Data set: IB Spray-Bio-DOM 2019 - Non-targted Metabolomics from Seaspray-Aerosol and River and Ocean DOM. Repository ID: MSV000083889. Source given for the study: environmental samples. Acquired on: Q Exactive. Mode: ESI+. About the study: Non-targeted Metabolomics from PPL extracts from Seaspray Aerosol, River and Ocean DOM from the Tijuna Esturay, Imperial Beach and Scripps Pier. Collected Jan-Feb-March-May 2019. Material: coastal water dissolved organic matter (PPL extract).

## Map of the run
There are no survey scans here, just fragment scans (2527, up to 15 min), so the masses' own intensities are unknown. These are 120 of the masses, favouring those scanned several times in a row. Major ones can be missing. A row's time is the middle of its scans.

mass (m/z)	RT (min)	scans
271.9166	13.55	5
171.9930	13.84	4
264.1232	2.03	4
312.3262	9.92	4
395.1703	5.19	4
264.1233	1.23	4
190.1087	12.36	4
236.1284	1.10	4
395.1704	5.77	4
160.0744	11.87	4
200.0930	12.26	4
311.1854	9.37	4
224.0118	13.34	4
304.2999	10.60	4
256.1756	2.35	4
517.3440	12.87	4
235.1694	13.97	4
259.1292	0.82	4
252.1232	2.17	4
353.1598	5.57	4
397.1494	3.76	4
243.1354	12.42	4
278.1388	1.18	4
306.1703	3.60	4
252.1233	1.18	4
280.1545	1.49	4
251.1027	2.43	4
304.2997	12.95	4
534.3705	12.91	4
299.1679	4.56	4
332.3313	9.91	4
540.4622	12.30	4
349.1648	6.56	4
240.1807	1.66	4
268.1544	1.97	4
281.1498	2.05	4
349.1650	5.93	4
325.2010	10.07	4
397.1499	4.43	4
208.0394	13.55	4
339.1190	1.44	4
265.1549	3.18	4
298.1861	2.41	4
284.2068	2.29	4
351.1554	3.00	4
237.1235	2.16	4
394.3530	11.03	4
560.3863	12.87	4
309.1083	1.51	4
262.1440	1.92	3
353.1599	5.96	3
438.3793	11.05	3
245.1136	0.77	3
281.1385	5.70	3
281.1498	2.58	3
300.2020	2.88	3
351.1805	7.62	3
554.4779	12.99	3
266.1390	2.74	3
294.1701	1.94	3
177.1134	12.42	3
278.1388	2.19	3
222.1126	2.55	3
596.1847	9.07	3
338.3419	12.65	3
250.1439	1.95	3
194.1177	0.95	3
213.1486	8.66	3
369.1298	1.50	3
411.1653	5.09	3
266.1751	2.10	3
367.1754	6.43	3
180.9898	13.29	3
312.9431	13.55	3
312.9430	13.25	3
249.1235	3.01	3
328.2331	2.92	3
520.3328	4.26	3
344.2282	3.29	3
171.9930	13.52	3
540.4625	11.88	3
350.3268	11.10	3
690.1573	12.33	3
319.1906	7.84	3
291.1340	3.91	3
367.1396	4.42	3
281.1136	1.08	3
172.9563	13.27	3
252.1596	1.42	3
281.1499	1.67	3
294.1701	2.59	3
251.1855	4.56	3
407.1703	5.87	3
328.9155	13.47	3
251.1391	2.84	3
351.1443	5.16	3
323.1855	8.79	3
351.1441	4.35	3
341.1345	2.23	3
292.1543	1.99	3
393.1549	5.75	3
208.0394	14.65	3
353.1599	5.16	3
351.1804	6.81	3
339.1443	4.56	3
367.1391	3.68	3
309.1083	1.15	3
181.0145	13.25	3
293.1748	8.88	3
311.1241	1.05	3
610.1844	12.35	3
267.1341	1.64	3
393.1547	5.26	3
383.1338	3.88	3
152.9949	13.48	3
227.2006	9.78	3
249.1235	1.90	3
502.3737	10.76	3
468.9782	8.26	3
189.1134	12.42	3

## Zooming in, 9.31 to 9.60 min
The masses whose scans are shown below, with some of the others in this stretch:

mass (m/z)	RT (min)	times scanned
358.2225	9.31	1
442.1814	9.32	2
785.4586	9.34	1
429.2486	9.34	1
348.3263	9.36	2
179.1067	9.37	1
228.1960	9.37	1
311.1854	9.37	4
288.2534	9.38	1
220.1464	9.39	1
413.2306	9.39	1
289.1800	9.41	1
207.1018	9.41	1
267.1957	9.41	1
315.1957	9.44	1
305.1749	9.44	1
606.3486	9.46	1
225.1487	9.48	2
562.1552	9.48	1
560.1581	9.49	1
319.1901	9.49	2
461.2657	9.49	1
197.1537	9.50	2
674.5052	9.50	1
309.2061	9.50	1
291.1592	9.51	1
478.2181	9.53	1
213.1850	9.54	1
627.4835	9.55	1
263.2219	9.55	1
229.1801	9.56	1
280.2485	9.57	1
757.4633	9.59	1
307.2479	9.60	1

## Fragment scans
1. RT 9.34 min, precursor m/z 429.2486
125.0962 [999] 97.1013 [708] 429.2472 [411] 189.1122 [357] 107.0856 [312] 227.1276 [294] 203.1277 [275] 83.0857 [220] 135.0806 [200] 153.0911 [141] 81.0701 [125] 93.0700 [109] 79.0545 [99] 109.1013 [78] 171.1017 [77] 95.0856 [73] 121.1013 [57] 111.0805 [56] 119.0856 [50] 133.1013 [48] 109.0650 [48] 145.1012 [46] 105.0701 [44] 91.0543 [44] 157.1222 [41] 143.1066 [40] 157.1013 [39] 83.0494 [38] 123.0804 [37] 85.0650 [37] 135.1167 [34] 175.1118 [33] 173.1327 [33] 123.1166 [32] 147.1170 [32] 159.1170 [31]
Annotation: Ion formula C22H37O8+; adduct and structure open. (p = 1.00).
Peak formulas, by exact mass: 429.2472 C22H37O8+ precursor; 227.1276 C12H19O4+; 203.1277 C10H19O4+; 189.1122 C9H17O4+; 171.1017 C9H15O3+; 157.1222 C9H17O2+; 153.0911 C9H13O2+; 145.1012 C11H13+; 143.1066 C8H15O2+; 135.0806 C9H11O+; 133.1013 C10H13+; 125.0962 C8H13O+; 121.1013 C9H13+; 119.0856 C9H11+; 111.0805 C7H11O+; 109.1013 C8H13+; 109.0650 C7H9O+; 107.0856 C8H11+; 105.0701 C8H9+; 97.1013 C7H13+; 95.0856 C7H11+; 93.0700 C7H9+; 91.0543 C7H7+; 83.0857 C6H11+; 81.0701 C6H9+; 79.0545 C6H7+

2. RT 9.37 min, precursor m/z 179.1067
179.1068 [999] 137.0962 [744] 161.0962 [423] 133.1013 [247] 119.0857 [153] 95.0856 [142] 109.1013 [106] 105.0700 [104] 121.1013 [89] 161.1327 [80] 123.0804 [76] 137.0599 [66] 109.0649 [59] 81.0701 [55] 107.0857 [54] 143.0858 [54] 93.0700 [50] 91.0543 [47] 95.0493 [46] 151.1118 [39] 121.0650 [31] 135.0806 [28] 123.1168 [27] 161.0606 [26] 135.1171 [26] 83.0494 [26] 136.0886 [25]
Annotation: Ion formula C11H15O2+; adduct and structure open. (p = 1.00). Class: Organooxygen compounds.
Peak formulas, by exact mass: 179.1068 C11H15O2+ precursor; 161.0962 C11H13O+ (H2O lost); 151.1118 C10H15O+ (CO lost); 143.0858 C11H11+ (2 H2O lost); 137.0962 C9H13O+ (C2H2O lost); 137.0599 C8H9O2+ (C3H6 lost); 133.1013 C10H13+ (CH2O2 lost); 123.0804 C8H11O+ (C3H4O lost); 121.1013 C9H13+ (C2H2O2 lost); 121.0650 C8H9O+ (C3H6O lost); 119.0857 C9H11+ (C2H4O2 lost); 109.1013 C8H13+ (C3H2O2 lost); 109.0649 C7H9O+ (C4H6O lost); 107.0857 C8H11+ (C3H4O2 lost); 105.0700 C8H9+ (C3H6O2 lost); 95.0856 C7H11+ (C4H4O2 lost); 95.0493 C6H7O+ (C5H8O lost); 93.0700 C7H9+ (C4H6O2 lost); 91.0543 C7H7+ (C4H8O2 lost); 81.0701 C6H9+ (C5H6O2 lost)

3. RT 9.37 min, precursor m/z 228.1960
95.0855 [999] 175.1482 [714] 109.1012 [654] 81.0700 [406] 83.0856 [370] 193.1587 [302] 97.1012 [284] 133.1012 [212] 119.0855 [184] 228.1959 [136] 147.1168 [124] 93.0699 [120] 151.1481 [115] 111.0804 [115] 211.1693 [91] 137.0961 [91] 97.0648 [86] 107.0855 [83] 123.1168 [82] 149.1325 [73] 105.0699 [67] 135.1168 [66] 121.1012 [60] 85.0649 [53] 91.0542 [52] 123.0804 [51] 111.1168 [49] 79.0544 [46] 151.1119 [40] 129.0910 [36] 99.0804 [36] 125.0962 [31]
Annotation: Ion formula C13H26NO2+; adduct and structure open. (p = 1.00). Class: Fatty Acyls.
Peak formulas, by exact mass: 228.1959 C13H26NO2+ precursor; 211.1693 C13H23O2+ (NH3 lost); 193.1587 C13H21O+ (H2O + NH3 lost); 175.1482 C13H19+ (2 H2O + NH3 lost); 151.1481 C11H19+ (C2H7NO2 lost); 149.1325 C11H17+; 147.1168 C11H15+; 135.1168 C10H15+; 133.1012 C10H13+; 123.1168 C9H15+ (C4H11NO2 lost); 123.0804 C8H11O+; 121.1012 C9H13+; 119.0855 C9H11+; 111.1168 C8H15+ (C5H11NO2 lost); 111.0804 C7H11O+ (C6H15NO lost); 109.1012 C8H13+ (C5H13NO2 lost); 107.0855 C8H11+; 105.0699 C8H9+; 97.1012 C7H13+ (C6H13NO2 lost); 97.0648 C6H9O+ (C7H17NO lost); 95.0855 C7H11+ (C6H15NO2 lost); 93.0699 C7H9+; 91.0542 C7H7+; 85.0649 C5H9O+ (C8H17NO lost); 83.0856 C6H11+ (C7H15NO2 lost); 81.0700 C6H9+ (C7H17NO2 lost); 79.0544 C6H7+

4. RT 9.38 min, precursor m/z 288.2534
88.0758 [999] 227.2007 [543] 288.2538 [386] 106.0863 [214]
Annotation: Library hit: Lauryl diethanolamide; C16H33NO3; [M+H]+; CCCCCCCCCCCC(=O)N(CCO)CCO. Chain, branch and double-bond positions are not determined. Class: Lipids and lipid-like molecules > Fatty Acyls.
Peak formulas, by exact mass: 288.2538 C16H34NO3+ precursor; 227.2007 C14H27O2+ (C2H7NO lost); 106.0863 C4H12NO2+ (C12H22O lost); 88.0758 C4H10NO+

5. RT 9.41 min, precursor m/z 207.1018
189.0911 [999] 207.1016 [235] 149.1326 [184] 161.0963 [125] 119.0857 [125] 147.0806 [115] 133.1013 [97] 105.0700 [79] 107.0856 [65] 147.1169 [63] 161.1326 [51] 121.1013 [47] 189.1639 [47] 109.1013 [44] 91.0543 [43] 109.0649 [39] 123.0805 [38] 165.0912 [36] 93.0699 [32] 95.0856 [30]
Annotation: Ion formula C12H15O3+; adduct and structure open. (p = 0.99).
Peak formulas, by exact mass: 207.1016 C12H15O3+ precursor; 189.0911 C12H13O2+ (H2O lost); 161.0963 C11H13O+ (CH2O2 lost); 147.0806 C10H11O+ (C2H4O2 lost); 133.1013 C10H13+ (C2H2O3 lost); 121.1013 C9H13+ (C3H2O3 lost); 119.0857 C9H11+ (C3H4O3 lost); 109.1013 C8H13+ (C4H2O3 lost); 107.0856 C8H11+ (C4H4O3 lost); 105.0700 C8H9+ (C4H6O3 lost); 91.0543 C7H7+ (C5H8O3 lost)

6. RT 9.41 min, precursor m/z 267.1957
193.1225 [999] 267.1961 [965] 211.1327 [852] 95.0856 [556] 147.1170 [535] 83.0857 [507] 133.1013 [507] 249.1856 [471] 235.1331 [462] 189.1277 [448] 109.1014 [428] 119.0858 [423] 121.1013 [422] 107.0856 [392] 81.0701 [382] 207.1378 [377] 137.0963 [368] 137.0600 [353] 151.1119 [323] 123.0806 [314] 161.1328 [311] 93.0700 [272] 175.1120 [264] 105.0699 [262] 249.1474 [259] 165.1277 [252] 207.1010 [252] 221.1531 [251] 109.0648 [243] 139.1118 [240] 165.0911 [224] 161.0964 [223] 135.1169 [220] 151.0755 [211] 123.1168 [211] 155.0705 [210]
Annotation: Ion formula C16H27O3+; adduct and structure open. (p = 0.99).
Peak formulas, by exact mass: 267.1961 C16H27O3+ precursor; 249.1856 C16H25O2+ (H2O lost); 221.1531 C14H21O2+ (C2H6O lost); 211.1327 C12H19O3+ (C4H8 lost); 207.1378 C13H19O2+ (C3H8O lost); 193.1225 C12H17O2+ (C4H10O lost); 189.1277 C13H17O+; 165.1277 C11H17O+ (C5H10O2 lost); 165.0911 C10H13O2+ (C6H14O lost); 161.1328 C12H17+ (C4H10O3 lost); 155.0705 C8H11O3+ (C8H16 lost); 151.1119 C10H15O+ (C6H12O2 lost); 151.0755 C9H11O2+ (C7H16O lost); 147.1170 C11H15+ (C5H12O3 lost); 139.1118 C9H15O+ (C7H12O2 lost); 137.0963 C9H13O+ (C7H14O2 lost); 137.0600 C8H9O2+ (C8H18O lost); 135.1169 C10H15+ (C6H12O3 lost); 133.1013 C10H13+ (C6H14O3 lost); 123.1168 C9H15+ (C7H12O3 lost); 123.0806 C8H11O+ (C8H16O2 lost); 121.1013 C9H13+ (C7H14O3 lost); 119.0858 C9H11+ (C7H16O3 lost); 109.1014 C8H13+ (C8H14O3 lost); 109.0648 C7H9O+ (C9H18O2 lost); 107.0856 C8H11+ (C8H16O3 lost); 105.0699 C8H9+ (C8H18O3 lost); 95.0856 C7H11+ (C9H16O3 lost); 93.0700 C7H9+ (C9H18O3 lost); 83.0857 C6H11+ (C10H16O3 lost); 81.0701 C6H9+ (C10H18O3 lost)

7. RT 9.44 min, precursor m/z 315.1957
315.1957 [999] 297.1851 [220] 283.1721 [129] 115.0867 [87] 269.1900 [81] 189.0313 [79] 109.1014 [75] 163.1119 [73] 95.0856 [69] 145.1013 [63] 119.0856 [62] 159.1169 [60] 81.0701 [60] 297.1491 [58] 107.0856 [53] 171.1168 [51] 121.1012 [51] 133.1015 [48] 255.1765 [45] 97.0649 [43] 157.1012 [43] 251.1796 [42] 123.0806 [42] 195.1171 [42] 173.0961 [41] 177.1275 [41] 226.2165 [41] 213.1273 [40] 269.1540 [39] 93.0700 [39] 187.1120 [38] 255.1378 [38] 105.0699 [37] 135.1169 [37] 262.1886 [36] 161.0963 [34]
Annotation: Ion formula C20H27O3+; adduct and structure open. (p = 1.00).
Peak formulas, by exact mass: 315.1957 C20H27O3+ precursor; 297.1851 C20H25O2+ (H2O lost); 269.1900 C19H25O+ (CH2O2 lost); 269.1540 C18H21O2+ (C2H6O lost); 255.1378 C17H19O2+ (C3H8O lost); 251.1796 C19H23+ (CH2O2 + H2O lost); 213.1273 C15H17O+ (C5H10O2 lost); 195.1171 C15H15+ (C5H12O3 lost); 187.1120 C13H15O+ (C7H12O2 lost); 177.1275 C12H17O+ (C8H10O2 lost); 173.0961 C12H13O+ (C8H14O2 lost); 171.1168 C13H15+ (C7H12O3 lost); 163.1119 C11H15O+ (C9H12O2 lost); 161.0963 C11H13O+ (C9H14O2 lost); 159.1169 C12H15+ (C8H12O3 lost); 157.1012 C12H13+ (C8H14O3 lost); 145.1013 C11H13+ (C9H14O3 lost); 135.1169 C10H15+ (C10H12O3 lost); 133.1015 C10H13+ (C10H14O3 lost); 123.0806 C8H11O+ (C12H16O2 lost); 121.1012 C9H13+ (C11H14O3 lost); 119.0856 C9H11+ (C11H16O3 lost); 109.1014 C8H13+; 107.0856 C8H11+; 105.0699 C8H9+; 97.0649 C6H9O+; 95.0856 C7H11+; 93.0700 C7H9+; 81.0701 C6H9+

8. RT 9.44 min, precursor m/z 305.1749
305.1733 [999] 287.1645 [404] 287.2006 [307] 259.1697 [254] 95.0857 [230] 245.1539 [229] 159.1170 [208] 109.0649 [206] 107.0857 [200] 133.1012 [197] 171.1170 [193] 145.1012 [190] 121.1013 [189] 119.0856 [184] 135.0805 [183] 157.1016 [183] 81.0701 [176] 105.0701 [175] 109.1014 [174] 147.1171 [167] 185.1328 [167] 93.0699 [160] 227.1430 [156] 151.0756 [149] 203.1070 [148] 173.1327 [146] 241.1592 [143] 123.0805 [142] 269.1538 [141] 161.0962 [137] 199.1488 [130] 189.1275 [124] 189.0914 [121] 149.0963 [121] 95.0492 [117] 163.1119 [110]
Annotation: Ion formula C18H25O4+; adduct and structure open. (p = 1.00).
Peak formulas, by exact mass: 305.1733 C18H25O4+ precursor; 287.1645 C18H23O3+ (H2O lost); 269.1538 C18H21O2+ (2 H2O lost); 259.1697 C17H23O2+ (CH2O2 lost); 245.1539 C16H21O2+ (C2H4O2 lost); 241.1592 C17H21O+ (CH2O2 + H2O lost); 227.1430 C16H19O+ (C2H6O3 lost); 203.1070 C13H15O2+ (C5H10O2 lost); 199.1488 C15H19+ (C3H6O4 lost); 189.1275 C13H17O+ (C5H8O3 lost); 189.0914 C12H13O2+ (C6H12O2 lost); 185.1328 C14H17+ (C4H8O4 lost); 173.1327 C13H17+ (C5H8O4 lost); 171.1170 C13H15+ (C5H10O4 lost); 163.1119 C11H15O+ (C7H10O3 lost); 161.0962 C11H13O+ (C7H12O3 lost); 159.1170 C12H15+ (C6H10O4 lost); 157.1016 C12H13+ (C6H12O4 lost); 151.0756 C9H11O2+ (C9H14O2 lost); 149.0963 C10H13O+ (C8H12O3 lost); 147.1171 C11H15+ (C7H10O4 lost); 145.1012 C11H13+ (C7H12O4 lost); 135.0805 C9H11O+ (C9H14O3 lost); 133.1012 C10H13+ (C8H12O4 lost); 123.0805 C8H11O+ (C10H14O3 lost); 121.1013 C9H13+ (C9H12O4 lost); 119.0856 C9H11+ (C9H14O4 lost); 109.1014 C8H13+ (C10H12O4 lost); 109.0649 C7H9O+ (C11H16O3 lost); 107.0857 C8H11+ (C10H14O4 lost); 105.0701 C8H9+; 95.0857 C7H11+; 95.0492 C6H7O+; 93.0699 C7H9+; 81.0701 C6H9+

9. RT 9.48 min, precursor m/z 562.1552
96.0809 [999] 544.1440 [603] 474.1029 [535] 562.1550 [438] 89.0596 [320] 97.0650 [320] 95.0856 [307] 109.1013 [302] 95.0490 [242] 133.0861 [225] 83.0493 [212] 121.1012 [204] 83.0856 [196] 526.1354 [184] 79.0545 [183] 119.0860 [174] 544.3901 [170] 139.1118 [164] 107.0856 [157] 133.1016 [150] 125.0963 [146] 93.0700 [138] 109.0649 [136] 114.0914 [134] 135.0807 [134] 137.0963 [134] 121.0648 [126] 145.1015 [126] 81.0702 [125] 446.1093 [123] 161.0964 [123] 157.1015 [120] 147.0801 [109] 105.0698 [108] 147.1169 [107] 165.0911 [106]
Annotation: Candidate ion formulas, none certain: C26H28NO13+ 0.89. Under C26H28NO13+: fragments: 544.1440 C26H26NO12+, 526.1354 C26H24NO11+, 474.1029 C22H20NO11+, 446.1093 C21H20NO10+, 165.0911 C10H13O2+, 161.0964 C11H13O+, 157.1015 C12H13+, 147.1169 C11H15+, 147.0801 C10H11O+, 145.1015 C11H13+, 139.1118 C9H15O+, 137.0963 C9H13O+, 135.0807 C9H11O+, 133.1016 C10H13+, 133.0861 C6H13O3+, 125.0963 C8H13O+, 121.1012 C9H13+, 121.0648 C8H9O+, 119.0860 C9H11+, 114.0914 C6H12NO+, 109.1013 C8H13+, 109.0649 C7H9O+, 107.0856 C8H11+, 105.0698 C8H9+, 97.0650 C6H9O+, 96.0809 C6H10N+, 95.0856 C7H11+, 95.0490 C6H7O+, 93.0700 C7H9+, 89.0596 C4H9O2+, 83.0856 C6H11+, 83.0493 C5H7O+, 81.0702 C6H9+, 79.0545 C6H7+. Mass differences fit H2O to 544.1440, 2 H2O to 526.1354.

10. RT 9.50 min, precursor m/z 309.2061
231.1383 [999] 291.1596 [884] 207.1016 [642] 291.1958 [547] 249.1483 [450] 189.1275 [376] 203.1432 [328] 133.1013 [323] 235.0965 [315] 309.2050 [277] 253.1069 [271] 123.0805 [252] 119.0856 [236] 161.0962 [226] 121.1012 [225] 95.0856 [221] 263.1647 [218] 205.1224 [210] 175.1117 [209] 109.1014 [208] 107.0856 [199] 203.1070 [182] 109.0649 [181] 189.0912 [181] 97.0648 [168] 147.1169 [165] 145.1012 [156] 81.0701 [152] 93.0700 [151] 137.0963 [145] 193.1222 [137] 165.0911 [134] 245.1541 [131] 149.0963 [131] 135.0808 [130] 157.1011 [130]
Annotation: Ion formula C18H29O4+; adduct and structure open. (p = 0.98).
Peak formulas, by exact mass: 309.2050 C18H29O4+ precursor; 291.1958 C18H27O3+ (H2O lost); 263.1647 C16H23O3+ (C2H6O lost); 249.1483 C15H21O3+ (C3H8O lost); 245.1541 C16H21O2+; 231.1383 C15H19O2+; 207.1016 C12H15O3+ (C6H14O lost); 205.1224 C13H17O2+ (C5H12O2 lost); 203.1432 C14H19O+ (C4H10O3 lost); 193.1222 C12H17O2+ (C6H12O2 lost); 189.1275 C13H17O+ (C5H12O3 lost); 175.1117 C12H15O+ (C6H14O3 lost); 165.0911 C10H13O2+ (C8H16O2 lost); 161.0962 C11H13O+ (C7H16O3 lost); 157.1011 C12H13+; 149.0963 C10H13O+ (C8H16O3 lost); 147.1169 C11H15+ (C7H14O4 lost); 145.1012 C11H13+ (C7H16O4 lost); 137.0963 C9H13O+ (C9H16O3 lost); 135.0808 C9H11O+ (C9H18O3 lost); 133.1013 C10H13+ (C8H16O4 lost); 123.0805 C8H11O+ (C10H18O3 lost); 121.1012 C9H13+ (C9H16O4 lost); 119.0856 C9H11+ (C9H18O4 lost); 109.1014 C8H13+; 109.0649 C7H9O+; 107.0856 C8H11+; 97.0648 C6H9O+; 95.0856 C7H11+; 93.0700 C7H9+; 81.0701 C6H9+

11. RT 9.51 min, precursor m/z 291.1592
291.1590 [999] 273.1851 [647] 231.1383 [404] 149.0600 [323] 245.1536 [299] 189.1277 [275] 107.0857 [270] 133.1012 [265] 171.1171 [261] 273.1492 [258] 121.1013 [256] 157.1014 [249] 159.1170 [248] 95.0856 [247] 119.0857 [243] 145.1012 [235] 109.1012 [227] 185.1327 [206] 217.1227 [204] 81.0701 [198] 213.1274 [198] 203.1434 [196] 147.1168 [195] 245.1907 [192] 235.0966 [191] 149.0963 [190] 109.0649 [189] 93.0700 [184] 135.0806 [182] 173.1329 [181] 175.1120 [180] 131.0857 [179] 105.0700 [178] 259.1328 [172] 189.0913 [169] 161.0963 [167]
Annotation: Ion formula C17H23O4+; adduct and structure open. (p = 0.99).
Peak formulas, by exact mass: 291.1590 C17H23O4+ precursor; 273.1492 C17H21O3+ (H2O lost); 259.1328 C16H19O3+ (CH4O lost); 245.1536 C16H21O2+ (CH2O2 lost); 235.0966 C13H15O4+ (C4H8 lost); 231.1383 C15H19O2+ (C2H4O2 lost); 217.1227 C14H17O2+ (C3H6O2 lost); 213.1274 C15H17O+ (C2H6O3 lost); 203.1434 C14H19O+ (C3H4O3 lost); 189.1277 C13H17O+ (C4H6O3 lost); 189.0913 C12H13O2+ (C5H10O2 lost); 185.1327 C14H17+ (C3H6O4 lost); 175.1120 C12H15O+ (C5H8O3 lost); 173.1329 C13H17+ (C4H6O4 lost); 171.1171 C13H15+ (C4H8O4 lost); 161.0963 C11H13O+ (C6H10O3 lost); 159.1170 C12H15+ (C5H8O4 lost); 157.1014 C12H13+ (C5H10O4 lost); 149.0963 C10H13O+ (C7H10O3 lost); 149.0600 C9H9O2+ (C8H14O2 lost); 147.1168 C11H15+ (C6H8O4 lost); 145.1012 C11H13+ (C6H10O4 lost); 135.0806 C9H11O+ (C8H12O3 lost); 133.1012 C10H13+ (C7H10O4 lost); 131.0857 C10H11+ (C7H12O4 lost); 121.1013 C9H13+ (C8H10O4 lost); 119.0857 C9H11+ (C8H12O4 lost); 109.1012 C8H13+ (C9H10O4 lost); 109.0649 C7H9O+ (C10H14O3 lost); 107.0857 C8H11+ (C9H12O4 lost); 105.0700 C8H9+ (C9H14O4 lost); 95.0856 C7H11+ (C10H12O4 lost); 93.0700 C7H9+ (C10H14O4 lost); 81.0701 C6H9+

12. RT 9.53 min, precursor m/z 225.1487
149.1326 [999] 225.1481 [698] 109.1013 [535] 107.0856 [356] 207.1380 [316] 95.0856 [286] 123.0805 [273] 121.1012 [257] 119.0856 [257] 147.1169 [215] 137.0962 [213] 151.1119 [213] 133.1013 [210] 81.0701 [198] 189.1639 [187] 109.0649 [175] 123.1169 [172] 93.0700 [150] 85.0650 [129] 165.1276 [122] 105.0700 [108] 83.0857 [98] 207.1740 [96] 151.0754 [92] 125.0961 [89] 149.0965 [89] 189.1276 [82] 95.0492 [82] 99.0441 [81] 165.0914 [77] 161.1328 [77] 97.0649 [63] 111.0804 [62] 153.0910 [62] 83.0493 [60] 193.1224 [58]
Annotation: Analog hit: 5-(6-Methyl-6-hydroxyheptyl)furan-2(5H)-one | CC(C)(O)CCCCCC1C=CC(=O)O1 | [M+H-H2O]+ | delta +30.0106 | +CH2O. Ion formula C13H21O3+. The formula is firmer than the structure.
Peak formulas, by exact mass: 225.1481 C13H21O3+ precursor; 207.1380 C13H19O2+ (H2O lost); 189.1276 C13H17O+ (2 H2O lost); 165.1276 C11H17O+ (C2H4O2 lost); 165.0914 C10H13O2+ (C3H8O lost); 153.0910 C9H13O2+ (C4H8O lost); 151.1119 C10H15O+ (C3H6O2 lost); 151.0754 C9H11O2+ (C4H10O lost); 149.1326 C11H17+ (C2H4O3 lost); 149.0965 C10H13O+ (C3H8O2 lost); 147.1169 C11H15+ (C2H6O3 lost); 137.0962 C9H13O+ (C4H8O2 lost); 133.1013 C10H13+ (C3H8O3 lost); 125.0961 C8H13O+ (C5H8O2 lost); 123.1169 C9H15+ (C4H6O3 lost); 123.0805 C8H11O+ (C5H10O2 lost); 121.1012 C9H13+ (C4H8O3 lost); 119.0856 C9H11+ (C4H10O3 lost); 111.0804 C7H11O+ (C6H10O2 lost); 109.1013 C8H13+ (C5H8O3 lost); 109.0649 C7H9O+ (C6H12O2 lost); 107.0856 C8H11+ (C5H10O3 lost); 105.0700 C8H9+ (C5H12O3 lost); 99.0441 C5H7O2+ (C8H14O lost); 97.0649 C6H9O+ (C7H12O2 lost); 95.0856 C7H11+ (C6H10O3 lost); 95.0492 C6H7O+ (C7H14O2 lost); 93.0700 C7H9+ (C6H12O3 lost); 85.0650 C5H9O+ (C8H12O2 lost); 83.0857 C6H11+ (C7H10O3 lost); 83.0493 C5H7O+ (C8H14O2 lost); 81.0701 C6H9+ (C7H12O3 lost)

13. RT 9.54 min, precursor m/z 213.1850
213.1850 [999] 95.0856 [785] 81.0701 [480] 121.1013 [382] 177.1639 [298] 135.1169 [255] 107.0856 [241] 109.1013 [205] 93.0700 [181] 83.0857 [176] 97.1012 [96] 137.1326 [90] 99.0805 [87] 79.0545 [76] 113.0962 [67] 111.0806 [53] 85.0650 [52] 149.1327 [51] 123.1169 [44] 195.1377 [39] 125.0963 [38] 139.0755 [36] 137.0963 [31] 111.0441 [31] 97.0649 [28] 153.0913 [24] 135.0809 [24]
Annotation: Ion C13H25O2+, likely [M+H]+ of C13H24O2; structure open. (p = 0.88).
Peak formulas, by exact mass: 213.1850 C13H25O2+ precursor; 177.1639 C13H21+ (2 H2O lost); 149.1327 C11H17+; 137.1326 C10H17+ (C3H8O2 lost); 135.1169 C10H15+; 125.0963 C8H13O+ (C5H12O lost); 123.1169 C9H15+ (C4H10O2 lost); 113.0962 C7H13O+ (C6H12O lost); 111.0806 C7H11O+ (C6H14O lost); 109.1013 C8H13+ (C5H12O2 lost); 107.0856 C8H11+; 99.0805 C6H11O+ (C7H14O lost); 97.1012 C7H13+ (C6H12O2 lost); 95.0856 C7H11+ (C6H14O2 lost); 93.0700 C7H9+; 85.0650 C5H9O+ (C8H16O lost); 83.0857 C6H11+ (C7H14O2 lost); 81.0701 C6H9+ (C7H16O2 lost); 79.0545 C6H7+

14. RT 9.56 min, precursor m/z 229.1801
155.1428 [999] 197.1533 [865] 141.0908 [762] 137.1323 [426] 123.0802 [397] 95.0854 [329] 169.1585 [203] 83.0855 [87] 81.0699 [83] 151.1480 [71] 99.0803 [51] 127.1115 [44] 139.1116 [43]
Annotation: Ion C13H25O3+, likely [M+H]+ of C13H24O3; structure open. (p = 0.99).
Peak formulas, by exact mass: 197.1533 C12H21O2+ (CH4O lost); 169.1585 C11H21O+ (C2H4O2 lost); 155.1428 C10H19O+ (C3H6O2 lost); 151.1480 C11H19+ (C2H6O3 lost); 141.0908 C8H13O2+ (C5H12O lost); 139.1116 C9H15O+ (C4H10O2 lost); 137.1323 C10H17+ (C3H8O3 lost); 127.1115 C8H15O+ (C5H10O2 lost); 123.0802 C8H11O+; 99.0803 C6H11O+ (C7H14O2 lost); 95.0854 C7H11+ (C6H14O3 lost); 83.0855 C6H11+ (C7H14O3 lost); 81.0699 C6H9+ (C7H16O3 lost)

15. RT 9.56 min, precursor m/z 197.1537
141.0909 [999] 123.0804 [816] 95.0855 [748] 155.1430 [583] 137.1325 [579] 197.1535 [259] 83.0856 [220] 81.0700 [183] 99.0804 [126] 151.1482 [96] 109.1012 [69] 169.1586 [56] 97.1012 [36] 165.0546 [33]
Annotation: Ion formula C12H21O2+; adduct and structure open. (p = 1.00).
Peak formulas, by exact mass: 197.1535 C12H21O2+ precursor; 169.1586 C11H21O+ (CO lost); 155.1430 C10H19O+ (C2H2O lost); 151.1482 C11H19+ (CH2O2 lost); 141.0909 C8H13O2+ (C4H8 lost); 137.1325 C10H17+ (C2H4O2 lost); 123.0804 C8H11O+ (C4H10O lost); 109.1012 C8H13+ (C4H8O2 lost); 99.0804 C6H11O+ (C6H10O lost); 95.0855 C7H11+ (C5H10O2 lost); 83.0856 C6H11+ (C6H10O2 lost); 81.0700 C6H9+ (C6H12O2 lost)

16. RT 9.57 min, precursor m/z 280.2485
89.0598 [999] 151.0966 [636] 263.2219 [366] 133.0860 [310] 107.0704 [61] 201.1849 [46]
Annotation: Ion C14H34NO4+, likely [M+NH4]+ of C14H30O4; structure open. (p = 0.99). Class: Organooxygen compounds.
Possible structures for C14H30O4 [M+NH4]+ (probability): 2-[2-(2-octoxyethoxy)ethoxy]ethanol, CCCCCCCCOCCOCCOCCO, p=0.43; none of these, p=0.57
Peak formulas, by exact mass: 263.2219 C14H31O4+ (NH3 lost); 201.1849 C12H25O2+; 151.0966 C6H15O4+ (C8H19N lost); 107.0704 C4H11O3+ (C10H23NO lost)

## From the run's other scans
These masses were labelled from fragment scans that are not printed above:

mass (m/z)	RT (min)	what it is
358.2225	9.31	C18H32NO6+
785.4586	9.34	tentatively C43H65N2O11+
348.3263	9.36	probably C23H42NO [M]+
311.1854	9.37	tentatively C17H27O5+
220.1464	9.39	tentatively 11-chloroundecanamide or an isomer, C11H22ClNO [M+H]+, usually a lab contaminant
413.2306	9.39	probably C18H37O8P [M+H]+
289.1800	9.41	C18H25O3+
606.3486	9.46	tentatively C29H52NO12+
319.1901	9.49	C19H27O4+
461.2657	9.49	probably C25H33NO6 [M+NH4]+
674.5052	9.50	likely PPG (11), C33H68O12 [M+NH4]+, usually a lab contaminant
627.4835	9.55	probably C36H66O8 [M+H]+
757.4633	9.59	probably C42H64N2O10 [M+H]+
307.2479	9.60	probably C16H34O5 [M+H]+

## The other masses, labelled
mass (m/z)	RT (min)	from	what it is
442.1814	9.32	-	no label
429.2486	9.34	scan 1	C22H37O8+
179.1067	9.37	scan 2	C11H15O2+
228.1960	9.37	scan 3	C13H26NO2+
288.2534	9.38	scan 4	putatively Lauryl diethanolamide or an isomer, C16H33NO3 [M+H]+, usually a lab contaminant
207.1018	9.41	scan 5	C12H15O3+
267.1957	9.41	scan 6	C16H27O3+
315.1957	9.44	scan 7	C20H27O3+
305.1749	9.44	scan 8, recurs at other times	C18H25O4+ (perhaps background, or a peak's tail)
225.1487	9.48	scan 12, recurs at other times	C13H21O3+ (perhaps background, or a peak's tail)
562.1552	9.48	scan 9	no label
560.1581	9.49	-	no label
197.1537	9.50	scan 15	C12H21O2+
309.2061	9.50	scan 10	C18H29O4+
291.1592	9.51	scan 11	C17H23O4+
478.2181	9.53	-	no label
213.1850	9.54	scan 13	probably C13H24O2 [M+H]+
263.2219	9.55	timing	probably [M+H]+ of the molecule that gives 280.2485 (C14H30O4)
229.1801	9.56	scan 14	probably C13H24O3 [M+H]+
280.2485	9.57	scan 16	probably C14H30O4 [M+NH4]+

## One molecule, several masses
- At 9.57 min, 2 masses probably come from one molecule, C14H30O4: 280.2485 [M+NH4]+ and 263.2219 [M+H]+.